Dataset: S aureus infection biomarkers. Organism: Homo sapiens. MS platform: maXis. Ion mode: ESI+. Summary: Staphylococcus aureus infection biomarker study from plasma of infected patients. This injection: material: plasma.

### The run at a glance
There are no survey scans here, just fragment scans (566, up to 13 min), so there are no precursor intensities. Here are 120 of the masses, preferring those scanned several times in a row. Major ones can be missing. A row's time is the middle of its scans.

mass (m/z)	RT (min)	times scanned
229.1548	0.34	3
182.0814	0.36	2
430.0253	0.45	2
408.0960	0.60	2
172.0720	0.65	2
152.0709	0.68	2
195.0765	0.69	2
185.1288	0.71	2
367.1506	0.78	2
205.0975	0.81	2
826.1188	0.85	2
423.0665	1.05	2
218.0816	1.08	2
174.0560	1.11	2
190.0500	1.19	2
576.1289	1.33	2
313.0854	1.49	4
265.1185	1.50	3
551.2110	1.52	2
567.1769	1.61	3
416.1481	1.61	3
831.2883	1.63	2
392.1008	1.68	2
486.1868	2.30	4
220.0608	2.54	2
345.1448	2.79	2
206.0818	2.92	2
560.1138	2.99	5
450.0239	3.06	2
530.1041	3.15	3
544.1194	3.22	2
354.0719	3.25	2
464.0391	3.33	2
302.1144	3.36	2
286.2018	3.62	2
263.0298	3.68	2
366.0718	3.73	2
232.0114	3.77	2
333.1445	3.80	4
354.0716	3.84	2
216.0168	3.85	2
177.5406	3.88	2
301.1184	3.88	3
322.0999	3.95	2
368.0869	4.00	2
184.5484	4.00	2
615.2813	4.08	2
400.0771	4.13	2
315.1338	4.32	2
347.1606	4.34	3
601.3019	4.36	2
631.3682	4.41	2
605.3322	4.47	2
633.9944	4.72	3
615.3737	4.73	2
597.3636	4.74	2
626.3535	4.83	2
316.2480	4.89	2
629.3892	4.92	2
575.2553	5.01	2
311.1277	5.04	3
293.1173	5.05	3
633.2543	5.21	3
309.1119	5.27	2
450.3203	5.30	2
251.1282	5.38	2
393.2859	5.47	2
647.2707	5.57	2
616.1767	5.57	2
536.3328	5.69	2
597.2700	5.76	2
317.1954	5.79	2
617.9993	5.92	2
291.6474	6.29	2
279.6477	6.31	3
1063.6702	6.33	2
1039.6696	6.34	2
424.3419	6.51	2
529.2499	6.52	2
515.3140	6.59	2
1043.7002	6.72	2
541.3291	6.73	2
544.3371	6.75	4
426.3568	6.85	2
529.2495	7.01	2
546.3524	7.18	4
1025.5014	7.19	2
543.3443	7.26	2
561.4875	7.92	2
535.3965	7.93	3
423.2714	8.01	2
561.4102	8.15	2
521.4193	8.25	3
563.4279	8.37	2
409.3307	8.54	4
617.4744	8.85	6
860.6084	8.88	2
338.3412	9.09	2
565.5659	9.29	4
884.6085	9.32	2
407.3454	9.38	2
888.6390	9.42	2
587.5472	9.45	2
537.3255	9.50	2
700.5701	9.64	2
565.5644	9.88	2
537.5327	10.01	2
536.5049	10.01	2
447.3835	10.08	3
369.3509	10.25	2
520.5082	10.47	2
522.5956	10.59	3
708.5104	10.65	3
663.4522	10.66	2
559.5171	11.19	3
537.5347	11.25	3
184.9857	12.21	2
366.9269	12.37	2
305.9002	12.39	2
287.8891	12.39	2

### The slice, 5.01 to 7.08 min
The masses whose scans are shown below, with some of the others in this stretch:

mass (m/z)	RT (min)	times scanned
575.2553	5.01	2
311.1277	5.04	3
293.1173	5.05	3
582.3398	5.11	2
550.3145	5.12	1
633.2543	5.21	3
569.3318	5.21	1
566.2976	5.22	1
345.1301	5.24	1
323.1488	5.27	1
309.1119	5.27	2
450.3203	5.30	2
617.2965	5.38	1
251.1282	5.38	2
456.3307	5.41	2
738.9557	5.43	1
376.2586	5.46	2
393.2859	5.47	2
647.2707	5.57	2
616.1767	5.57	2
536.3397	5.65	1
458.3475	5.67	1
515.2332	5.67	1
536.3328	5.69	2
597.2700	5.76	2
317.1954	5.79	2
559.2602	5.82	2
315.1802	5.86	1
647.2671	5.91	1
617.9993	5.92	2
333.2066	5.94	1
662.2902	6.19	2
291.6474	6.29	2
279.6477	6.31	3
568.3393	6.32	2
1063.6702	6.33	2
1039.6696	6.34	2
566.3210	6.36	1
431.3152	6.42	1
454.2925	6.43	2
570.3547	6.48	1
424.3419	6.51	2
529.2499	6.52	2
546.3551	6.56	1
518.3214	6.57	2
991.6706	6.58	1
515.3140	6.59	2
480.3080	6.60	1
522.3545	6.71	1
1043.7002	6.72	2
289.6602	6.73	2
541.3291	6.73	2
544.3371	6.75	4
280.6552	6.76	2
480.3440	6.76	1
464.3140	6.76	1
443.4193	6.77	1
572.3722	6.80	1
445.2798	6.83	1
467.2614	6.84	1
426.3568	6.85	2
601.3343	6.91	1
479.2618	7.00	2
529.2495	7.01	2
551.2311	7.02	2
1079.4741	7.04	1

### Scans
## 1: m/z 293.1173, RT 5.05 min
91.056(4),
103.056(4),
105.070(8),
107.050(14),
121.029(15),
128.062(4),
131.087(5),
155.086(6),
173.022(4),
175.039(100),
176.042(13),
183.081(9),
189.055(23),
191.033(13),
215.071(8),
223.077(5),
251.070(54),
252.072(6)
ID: Ion C19H17O3+, likely [M+H]+ of C19H16O3; structure open. Class: Coumarins and derivatives.
Annotated peaks: 105.070: C8H9+; 107.050: C7H7O+; 121.029: C7H5O2+; 155.086: C12H11+; 175.039: C10H7O3+; 183.081: C13H11O+; 189.055: C11H9O3+; 215.071: C13H11O3+ (loss of C6H6); 251.070: C16H11O3+ (loss of C3H6)
Possible structures (probability): 2-methyl-4-phenyl-3,4-dihydro-2H-pyrano[3,2-c]chromen-5-one, CC1CC(c2ccccc2)c2c(c3ccccc3oc2=O)O1 as [M+H]+, p=19%; S,R-Warfarin alcohol, CC(O)CC(c1ccccc1)c1c(O)c2ccccc2oc1=O as [M+H-H2O]+, p=10%; other, p=71%

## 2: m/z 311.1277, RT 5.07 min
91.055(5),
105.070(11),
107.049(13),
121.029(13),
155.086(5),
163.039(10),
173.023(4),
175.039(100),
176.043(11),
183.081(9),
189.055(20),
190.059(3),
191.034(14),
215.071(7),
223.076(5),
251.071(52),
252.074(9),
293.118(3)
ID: Composition C19H19O4+; not identified further. Class: Coumarins and derivatives.
Annotated peaks: 91.055: C7H7+; 105.070: C8H9+; 107.049: C7H7O+; 121.029: C7H5O2+; 155.086: C12H11+; 163.039: C9H7O3+; 175.039: C10H7O3+; 183.081: C13H11O+; 189.055: C11H9O3+; 191.034: C10H7O4+; 215.071: C13H11O3+ (loss of C6H8O); 223.076: C15H11O2+ (loss of C4H8O2); 251.071: C16H11O3+ (loss of C3H8O)

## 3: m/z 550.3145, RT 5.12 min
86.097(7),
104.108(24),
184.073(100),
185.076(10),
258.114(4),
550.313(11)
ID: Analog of LPC 18:3; mass difference +31.9898, +O2. (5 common, 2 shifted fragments) Ion C26H49NO9P+, neutral C26H48NO9P. The scaffold is a hypothesis.
Annotated peaks: 86.097: C5H12N+; 104.108: C5H14NO+; 184.073: C5H15NO4P+; 550.313: C26H49NO9P+ (precursor)

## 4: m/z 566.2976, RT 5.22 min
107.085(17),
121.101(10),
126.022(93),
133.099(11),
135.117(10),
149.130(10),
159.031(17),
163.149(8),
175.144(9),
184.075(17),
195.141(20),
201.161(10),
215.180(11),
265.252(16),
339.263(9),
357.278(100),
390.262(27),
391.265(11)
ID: Fragments with one fitting formula: 163.149 C12H19+, 135.117 C10H15+, 121.101 C9H13+, 107.085 C8H11+.

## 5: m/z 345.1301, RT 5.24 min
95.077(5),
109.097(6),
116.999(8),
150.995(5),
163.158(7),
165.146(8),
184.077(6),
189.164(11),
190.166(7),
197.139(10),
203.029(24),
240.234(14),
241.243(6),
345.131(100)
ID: Composition C17H22NaO6+; not identified further. Another ion of the same compound would help confirm this.

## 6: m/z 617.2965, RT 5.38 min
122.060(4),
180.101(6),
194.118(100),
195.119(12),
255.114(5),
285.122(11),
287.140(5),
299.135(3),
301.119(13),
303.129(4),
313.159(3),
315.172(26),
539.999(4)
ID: Best ion formula, uncertain: C32H42N4NaO7+. The call may need more than this one scan.
Annotated peaks: 122.060: C7H8NO+; 180.101: C10H14NO2+; 194.118: C11H16NO2+; 285.122: C14H18N2NaO3+

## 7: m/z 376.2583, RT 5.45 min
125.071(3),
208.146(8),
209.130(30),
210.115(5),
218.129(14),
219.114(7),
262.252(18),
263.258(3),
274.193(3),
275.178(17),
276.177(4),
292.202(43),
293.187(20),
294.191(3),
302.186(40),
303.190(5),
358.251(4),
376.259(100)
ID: [M+H]+ of C21H33N3O3; best candidate, uncertain: CC(C)(C)C(=O)Nc1cc(NC(=O)C(C)(C)C)cc(NC(=O)C(C)(C)C)c1. Class: Benzene and substituted derivatives.
Annotated peaks: 125.071: C6H9N2O+; 208.146: C11H18N3O+; 209.130: C11H17N2O2+; 218.129: C12H16N3O+; 219.114: C12H15N2O2+; 262.252: C18H32N+; 274.193: C16H24N3O+; 292.202: C16H26N3O2+ (loss of C5H8O); 293.187: C16H25N2O3+ (loss of C5H9N); 302.186: C17H24N3O2+ (loss of C4H10O); 358.251: C21H32N3O2+ (loss of H2O); 376.259: C21H34N3O3+ (precursor)
Possible structures for C21H33N3O3 [M+H]+ (probability): CC(C)(C)C(=O)Nc1cc(NC(=O)C(C)(C)C)cc(NC(=O)C(C)(C)C)c1, p=69%; other, p=31%

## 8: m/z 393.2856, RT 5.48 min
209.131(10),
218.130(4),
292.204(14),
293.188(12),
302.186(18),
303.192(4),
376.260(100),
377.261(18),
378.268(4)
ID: Appears at about the same time as scan 7, and the two masses fit one molecule, C21H33N3O3, as [M+H]+ there and [M+NH4]+ here. [M+NH4]+ of C21H33N3O3; best candidate, uncertain: CC(C)(C)C(=O)Nc1cc(NC(=O)C(C)(C)C)cc(NC(=O)C(C)(C)C)c1. Class: Benzene and substituted derivatives.
Annotated peaks: 218.130: C12H16N3O+; 292.204: C18H28O3+•; 293.188: C16H25N2O3+; 302.186: C19H26O3+•; 376.260: C21H34N3O3+ (loss of NH3)
Possible structures for C21H33N3O3 [M+NH4]+ (probability): CC(C)(C)C(=O)Nc1cc(NC(=O)C(C)(C)C)cc(NC(=O)C(C)(C)C)c1, p=67%; N-[3,5-bis(2-methylbutanoylamino)phenyl]-2-methylbutanamide, CCC(C)C(=O)Nc1cc(NC(=O)C(C)CC)cc(NC(=O)C(C)CC)c1, p=5%; other, p=28%

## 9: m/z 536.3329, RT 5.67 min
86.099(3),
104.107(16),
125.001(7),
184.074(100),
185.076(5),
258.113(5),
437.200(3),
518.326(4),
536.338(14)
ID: A weak lead: LPC 18:2;O, C26H50NO8P, [M+H]+.
Annotated peaks: 104.107: C5H14NO+; 184.074: C5H15NO4P+; 258.113: C15H16NO3+; 518.326: C26H49NO7P+ (loss of H2O); 536.338: C26H51NO8P+ (precursor)

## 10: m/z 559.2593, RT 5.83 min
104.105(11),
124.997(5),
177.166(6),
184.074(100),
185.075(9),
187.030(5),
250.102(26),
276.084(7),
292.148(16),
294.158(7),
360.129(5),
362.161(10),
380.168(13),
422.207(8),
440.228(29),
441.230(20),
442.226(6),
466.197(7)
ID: Unknown.

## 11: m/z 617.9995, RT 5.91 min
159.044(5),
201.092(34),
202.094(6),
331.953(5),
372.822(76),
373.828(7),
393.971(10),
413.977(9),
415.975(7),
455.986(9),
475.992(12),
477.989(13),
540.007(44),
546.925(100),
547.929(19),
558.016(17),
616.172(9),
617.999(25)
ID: Likely inorganic or metal-containing ion.

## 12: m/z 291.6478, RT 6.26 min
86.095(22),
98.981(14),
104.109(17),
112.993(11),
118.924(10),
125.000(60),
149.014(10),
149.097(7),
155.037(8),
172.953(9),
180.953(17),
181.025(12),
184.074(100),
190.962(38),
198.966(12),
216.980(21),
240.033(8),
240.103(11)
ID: No confident match or formula.

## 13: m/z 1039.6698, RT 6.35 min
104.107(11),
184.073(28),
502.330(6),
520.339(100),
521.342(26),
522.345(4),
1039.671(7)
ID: Best ion formula, uncertain: C52H101N2O14P2+. Some main peaks are unassigned, so the spectrum may be mixed.

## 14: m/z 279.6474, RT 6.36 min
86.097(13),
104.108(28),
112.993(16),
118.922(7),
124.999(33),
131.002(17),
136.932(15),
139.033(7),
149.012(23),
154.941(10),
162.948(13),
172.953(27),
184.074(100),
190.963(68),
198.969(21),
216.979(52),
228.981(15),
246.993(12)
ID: Unknown.

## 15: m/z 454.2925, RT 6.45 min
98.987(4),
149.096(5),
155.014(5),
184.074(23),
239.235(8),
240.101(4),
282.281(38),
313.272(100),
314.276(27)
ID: Composition C21H45NO7P+; not identified further.

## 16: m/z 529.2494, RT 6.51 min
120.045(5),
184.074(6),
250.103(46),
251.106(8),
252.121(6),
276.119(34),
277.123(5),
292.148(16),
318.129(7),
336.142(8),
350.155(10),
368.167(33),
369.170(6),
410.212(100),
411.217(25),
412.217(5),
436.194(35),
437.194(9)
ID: Likely COC(=O)CC(O)CCn1c(-c2ccc(F)cc2)c(-c2ccccc2)c(C(=O)Nc2ccccc2)c1C(C)C (C32H33FN2O4, [M+H]+). Class: Pyrroles.
Annotated peaks: 250.103: C17H13FN+; 276.119: C19H15FN+; 437.194: C30H26FO2+ (loss of C2H8N2O2)
Possible structures for C32H33FN2O4 [M+H]+ (probability): COC(=O)CC(O)CCn1c(-c2ccc(F)cc2)c(-c2ccccc2)c(C(=O)Nc2ccccc2)c1C(C)C, p=76%; other, p=24%

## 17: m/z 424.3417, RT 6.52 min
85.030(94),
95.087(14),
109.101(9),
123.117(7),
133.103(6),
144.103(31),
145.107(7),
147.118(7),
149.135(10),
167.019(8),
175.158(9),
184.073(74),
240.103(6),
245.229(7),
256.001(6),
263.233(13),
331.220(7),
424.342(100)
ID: Fragments with one fitting formula: 144.103 C7H14NO2+, 123.117 C9H15+, 109.101 C8H13+, 85.030 C4H5O2+.

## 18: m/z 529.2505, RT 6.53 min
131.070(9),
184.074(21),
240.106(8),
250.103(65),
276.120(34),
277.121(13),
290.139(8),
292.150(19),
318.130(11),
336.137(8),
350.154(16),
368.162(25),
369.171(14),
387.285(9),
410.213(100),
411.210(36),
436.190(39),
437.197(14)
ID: Tentatively COC(=O)CC(O)CCn1c(-c2ccc(F)cc2)c(-c2ccccc2)c(C(=O)Nc2ccccc2)c1C(C)C or a related isomer (C32H33FN2O4, [M+H]+). Class: Pyrroles.
Annotated peaks: 131.070: C6H11O3+; 250.103: C17H13FN+; 276.120: C19H15FN+; 290.139: C16H20NO4+; 292.150: C20H19FN+; 411.210: C24H28FN2O3+; 436.190: C29H26NO3+ (loss of C3H8FNO)
Possible structures for C32H33FN2O4 [M+H]+ (probability): COC(=O)CC(O)CCn1c(-c2ccc(F)cc2)c(-c2ccccc2)c(C(=O)Nc2ccccc2)c1C(C)C, p=16%; CC(C)c1c(C(=O)Nc2ccccc2)c(-c2ccccc2)c(-c2ccc(F)cc2)n1CCC(O)CCC(=O)O (in silico), p=5%; CC(C)c1c(C(=O)Nc2ccccc2)c(-c2ccccc2)c(-c2ccc(F)cc2)n1CCC(CO)CC(=O)O, p=4%; CC(C)c1c(C(=O)Nc2ccccc2)c(-c2ccccc2)c(-c2ccc(F)cc2)n1CCCC(O)CC(=O)O (in silico), p=3%; other, p=72%

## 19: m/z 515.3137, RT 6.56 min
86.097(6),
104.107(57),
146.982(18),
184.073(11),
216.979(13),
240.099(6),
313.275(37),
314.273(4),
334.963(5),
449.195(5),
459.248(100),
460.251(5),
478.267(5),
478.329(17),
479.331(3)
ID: Fragments with one fitting formula: 104.107 C5H14NO+, 86.097 C5H12N+. Often a marker: 104.107 (choline); isomers are possible.

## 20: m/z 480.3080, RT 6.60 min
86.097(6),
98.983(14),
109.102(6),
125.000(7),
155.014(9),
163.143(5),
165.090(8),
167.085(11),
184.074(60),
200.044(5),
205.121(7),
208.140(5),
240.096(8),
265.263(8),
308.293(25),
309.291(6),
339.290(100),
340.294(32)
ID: Composition C23H47NO7P+; not identified further. Class: Glycerophospholipids. A better scan would help confirm this.
Annotated peaks: 86.097: C5H12N+; 125.000: C2H6O4P+; 165.090: C10H13O2+; 184.074: C5H15NO4P+; 339.290: C21H39O3+

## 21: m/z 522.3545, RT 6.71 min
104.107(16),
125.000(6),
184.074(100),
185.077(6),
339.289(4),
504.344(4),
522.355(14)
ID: lysophosphatidylcholine; LPC 18:1; C26H52NO7P; [M+H]+.
Annotated peaks: 104.107: C5H14NO+; 125.000: C2H6O4P+; 184.074: C5H15NO4P+; 504.344: C26H51NO6P+ (loss of H2O); 522.355: C26H53NO7P+ (precursor)

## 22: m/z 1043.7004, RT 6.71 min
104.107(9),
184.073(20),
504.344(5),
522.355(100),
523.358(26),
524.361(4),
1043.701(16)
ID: Elutes with scan 21, and the two masses fit one molecule, C26H52NO7P, as [M+H]+ there and [2M+H]+ here. The ion is then C52H105N2O14P2+.

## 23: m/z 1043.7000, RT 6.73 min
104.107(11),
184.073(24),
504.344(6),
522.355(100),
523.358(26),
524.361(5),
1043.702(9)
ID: Elutes with scan 21, and the two masses fit one molecule, C26H52NO7P, as [M+H]+ there and [2M+H]+ here. The ion is then C52H105N2O14P2+.

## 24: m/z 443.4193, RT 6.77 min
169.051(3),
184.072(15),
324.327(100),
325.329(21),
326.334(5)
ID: Best ion formula, uncertain: C26H55N2O3+. Class: Fatty Acyls.
Annotated peaks: 324.327: C21H42NO+
Possible structures for C26H55N2O3 [M]+ (probability): CCCCCCCCCCCCCCCCCC(=O)NCCC[N+](C)(C)CC(O)CO, p=49%; other, p=51%

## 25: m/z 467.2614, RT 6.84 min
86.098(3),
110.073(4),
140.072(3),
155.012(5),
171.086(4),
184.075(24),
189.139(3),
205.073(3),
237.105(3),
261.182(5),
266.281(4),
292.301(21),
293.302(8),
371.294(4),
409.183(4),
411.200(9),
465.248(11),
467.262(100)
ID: Losses from the precursor: C4H8 to 411.200. Fragments with one fitting formula: 140.072 C7H10NO2+.

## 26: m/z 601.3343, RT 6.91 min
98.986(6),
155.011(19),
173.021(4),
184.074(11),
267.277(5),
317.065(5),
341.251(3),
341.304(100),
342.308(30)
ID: Probably LPI 18:0, C27H53O12P, as [M+H]+. A better scan would help confirm this.
Annotated peaks: 155.011: C3H8O5P+; 341.304: C21H41O3+

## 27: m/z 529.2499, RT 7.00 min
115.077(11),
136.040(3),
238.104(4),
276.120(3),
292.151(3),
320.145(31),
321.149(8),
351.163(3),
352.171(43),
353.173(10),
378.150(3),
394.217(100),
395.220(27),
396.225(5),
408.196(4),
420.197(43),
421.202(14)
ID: Ion C32H34FN2O4+, likely [M+H]+ of C32H33FN2O4; structure open. Class: Pyrroles.
Annotated peaks: 115.077: C6H11O2+; 238.104: C16H13FN+
Possible structures for C32H33FN2O4 [M+H]+ (probability): COC(=O)CCCCn1c(-c2ccc(F)cc2)c(-c2ccccc2)c(C(=O)Nc2ccc(O)cc2)c1C(C)C (in silico), p=11%; COC(=O)CCCCn1c(-c2ccc(F)cc2)c(-c2ccccc2)c(C(=O)Nc2ccccc2O)c1C(C)C (in silico), p=4%; other, p=85%

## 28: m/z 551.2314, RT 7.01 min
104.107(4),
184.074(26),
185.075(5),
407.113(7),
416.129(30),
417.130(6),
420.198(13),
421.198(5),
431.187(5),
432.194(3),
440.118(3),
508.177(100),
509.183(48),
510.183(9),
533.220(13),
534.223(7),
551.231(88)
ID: Appears at about the same time as scan 27, and together they fit one molecule, C32H33FN2O4, as [M+H]+ there and [M+Na]+ here. The ion is then C32H33FN2NaO4+.
Annotated peaks: 104.107: C5H14NO+; 508.177: C29H26FN2NaO4+•; 533.220: C32H31FN2NaO3+ (loss of H2O); 551.231: C32H33FN2NaO4+ (precursor)

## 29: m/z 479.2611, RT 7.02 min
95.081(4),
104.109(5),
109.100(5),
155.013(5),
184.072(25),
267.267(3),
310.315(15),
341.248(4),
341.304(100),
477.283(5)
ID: Composition C24H40NaO8+; not identified further. Another ion of the same compound would help confirm this. Some main peaks are unassigned, so the spectrum may be mixed.

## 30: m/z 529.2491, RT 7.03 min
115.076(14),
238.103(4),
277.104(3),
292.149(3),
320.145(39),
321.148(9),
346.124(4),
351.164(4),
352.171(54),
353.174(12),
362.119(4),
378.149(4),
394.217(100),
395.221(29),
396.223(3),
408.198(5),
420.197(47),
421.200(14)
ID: Ion C32H34FN2O4+, likely [M+H]+ of C32H33FN2O4; structure open. Class: Pyrroles.
Annotated peaks: 115.076: C6H11O2+; 238.103: C16H13FN+; 346.124: C22H17FNO2+
Possible structures for C32H33FN2O4 [M+H]+ (probability): COC(=O)CCCCn1c(-c2ccc(F)cc2)c(-c2ccccc2)c(C(=O)Nc2ccc(O)cc2)c1C(C)C (in silico), p=11%; COC(=O)CCCCn1c(-c2ccc(F)cc2)c(-c2ccccc2)c(C(=O)Nc2ccccc2O)c1C(C)C (in silico), p=4%; other, p=85%

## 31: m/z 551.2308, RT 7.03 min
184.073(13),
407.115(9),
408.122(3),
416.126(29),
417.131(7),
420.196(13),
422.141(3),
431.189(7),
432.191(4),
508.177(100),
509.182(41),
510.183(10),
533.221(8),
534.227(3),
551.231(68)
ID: Appears at about the same time as scan 27, and together they fit one molecule, C32H33FN2O4, as [M+H]+ there and [M+Na]+ here. So this ion is probably C32H33FN2NaO4+.
Annotated peaks: 407.115: C24H17FN2NaO2+; 508.177: C29H26FN2NaO4+•; 533.221: C32H31FN2NaO3+ (loss of H2O); 551.231: C32H33FN2NaO4+ (precursor)

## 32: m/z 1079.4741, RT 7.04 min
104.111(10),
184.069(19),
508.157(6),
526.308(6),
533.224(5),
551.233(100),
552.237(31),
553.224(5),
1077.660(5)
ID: Elutes with scan 27, and the two masses fit one molecule, C32H33FN2O4, as [M+H]+ there and [2M+Na]+ here. Without that clue: Best ion formula, uncertain: C59H71N2O17+. Some main peaks are unassigned, so the spectrum may be mixed.

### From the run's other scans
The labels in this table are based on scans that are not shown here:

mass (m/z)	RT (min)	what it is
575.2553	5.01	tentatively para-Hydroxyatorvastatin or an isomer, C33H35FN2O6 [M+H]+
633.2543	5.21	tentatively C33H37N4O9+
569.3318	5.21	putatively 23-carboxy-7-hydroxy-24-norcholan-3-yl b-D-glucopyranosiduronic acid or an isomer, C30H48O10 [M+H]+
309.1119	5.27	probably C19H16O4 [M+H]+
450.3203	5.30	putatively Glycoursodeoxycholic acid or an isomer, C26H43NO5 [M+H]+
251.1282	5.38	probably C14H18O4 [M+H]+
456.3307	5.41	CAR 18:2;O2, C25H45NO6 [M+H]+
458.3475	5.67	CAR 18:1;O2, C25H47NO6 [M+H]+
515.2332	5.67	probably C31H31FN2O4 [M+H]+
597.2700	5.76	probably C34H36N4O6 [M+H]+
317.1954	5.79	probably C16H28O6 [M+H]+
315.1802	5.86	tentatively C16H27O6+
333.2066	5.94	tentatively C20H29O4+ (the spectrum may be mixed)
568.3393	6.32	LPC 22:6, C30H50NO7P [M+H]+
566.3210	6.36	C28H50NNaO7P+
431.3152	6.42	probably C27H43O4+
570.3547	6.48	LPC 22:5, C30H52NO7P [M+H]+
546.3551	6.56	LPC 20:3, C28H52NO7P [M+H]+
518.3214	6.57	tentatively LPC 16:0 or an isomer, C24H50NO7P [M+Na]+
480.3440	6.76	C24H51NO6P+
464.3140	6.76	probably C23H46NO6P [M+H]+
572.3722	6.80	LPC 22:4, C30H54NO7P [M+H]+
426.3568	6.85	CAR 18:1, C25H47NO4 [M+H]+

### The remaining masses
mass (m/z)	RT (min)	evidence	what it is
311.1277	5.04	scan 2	C19H19O4+
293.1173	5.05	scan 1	probably C19H16O3 [M+H]+
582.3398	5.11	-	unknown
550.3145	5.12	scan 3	C26H49NO9P+
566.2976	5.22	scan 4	unknown
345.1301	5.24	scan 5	probably C17H22NaO6+
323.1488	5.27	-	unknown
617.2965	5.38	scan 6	tentatively C32H42N4NaO7+
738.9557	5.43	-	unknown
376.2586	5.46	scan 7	tentatively CC(C)(C)C(=O)Nc1cc(NC(=O)C(C)(C)C)cc(NC(=O)C(C)(C)C)c1, C21H33N3O3 [M+H]+, usually a lab contaminant
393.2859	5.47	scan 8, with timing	probably [M+NH4]+ of the molecule that gives 376.2586 (C21H33N3O3), usually a lab contaminant
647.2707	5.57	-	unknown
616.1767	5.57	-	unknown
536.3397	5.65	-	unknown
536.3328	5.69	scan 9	tentatively LPC 18:2;O, C26H50NO8P [M+H]+
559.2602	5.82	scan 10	unknown
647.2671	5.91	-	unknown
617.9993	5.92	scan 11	probably an inorganic or metal-containing ion
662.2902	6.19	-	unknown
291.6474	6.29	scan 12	unknown
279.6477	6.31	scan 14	unknown
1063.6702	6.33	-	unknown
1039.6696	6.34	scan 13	tentatively C52H101N2O14P2+ (the spectrum may be mixed)
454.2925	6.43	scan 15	probably C21H45NO7P+
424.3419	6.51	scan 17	unknown
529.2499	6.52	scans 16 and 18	likely COC(=O)CC(O)CCn1c(-c2ccc(F)cc2)c(-c2ccccc2)c(C(=O)Nc2ccccc2)c1C(C)C, C32H33FN2O4 [M+H]+
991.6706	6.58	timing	probably [2M+H]+ of the molecule that gives 518.3214 (tentatively LPC 16:0 or an isomer)
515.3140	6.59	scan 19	unknown
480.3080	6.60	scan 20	probably C23H47NO7P+
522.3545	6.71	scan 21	LPC 18:1, C26H52NO7P [M+H]+
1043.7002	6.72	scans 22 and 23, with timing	probably [2M+H]+ of the molecule that gives 522.3545 (LPC 18:1)
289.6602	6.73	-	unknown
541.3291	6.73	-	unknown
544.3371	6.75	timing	probably [M+Na]+ of the molecule that gives 522.3545 (LPC 18:1)
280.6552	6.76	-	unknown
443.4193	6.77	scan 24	tentatively C26H55N2O3+
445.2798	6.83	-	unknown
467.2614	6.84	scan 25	unknown
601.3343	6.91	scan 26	likely LPI 18:0, C27H53O12P [M+H]+
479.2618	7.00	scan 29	probably C24H40NaO8+ (the spectrum may be mixed)
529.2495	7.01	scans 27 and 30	probably C32H33FN2O4 [M+H]+
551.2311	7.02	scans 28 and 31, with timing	probably [M+Na]+ of the molecule that gives 529.2495 (C32H33FN2O4)
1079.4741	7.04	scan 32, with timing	tentatively C59H71N2O17+ (the spectrum may be mixed), though it may just be [2M+Na]+ of the molecule that gives 529.2495 (C32H33FN2O4)

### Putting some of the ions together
- At 5.46 min, 2 masses probably come from one molecule, tentatively CC(C)(C)C(=O)Nc1cc(NC(=O)C(C)(C)C)cc(NC(=O)C(C)(C)C)c1 (C21H33N3O3), usually a lab contaminant: 376.2586 [M+H]+ and 393.2859 [M+NH4]+.
- At 6.57 min, 2 masses probably come from one molecule, tentatively LPC 16:0 or an isomer (C24H50NO7P): 518.3214 [M+Na]+ and 991.6706 [2M+H]+.
- At 6.71 min, 3 masses probably come from one molecule, LPC 18:1 (C26H52NO7P): 522.3545 [M+H]+, 544.3371 [M+Na]+ and 1043.7002 [2M+H]+.
- At 7.01 min, 2 masses probably come from one molecule, C32H33FN2O4: 529.2495 [M+H]+ and 551.2311 [M+Na]+.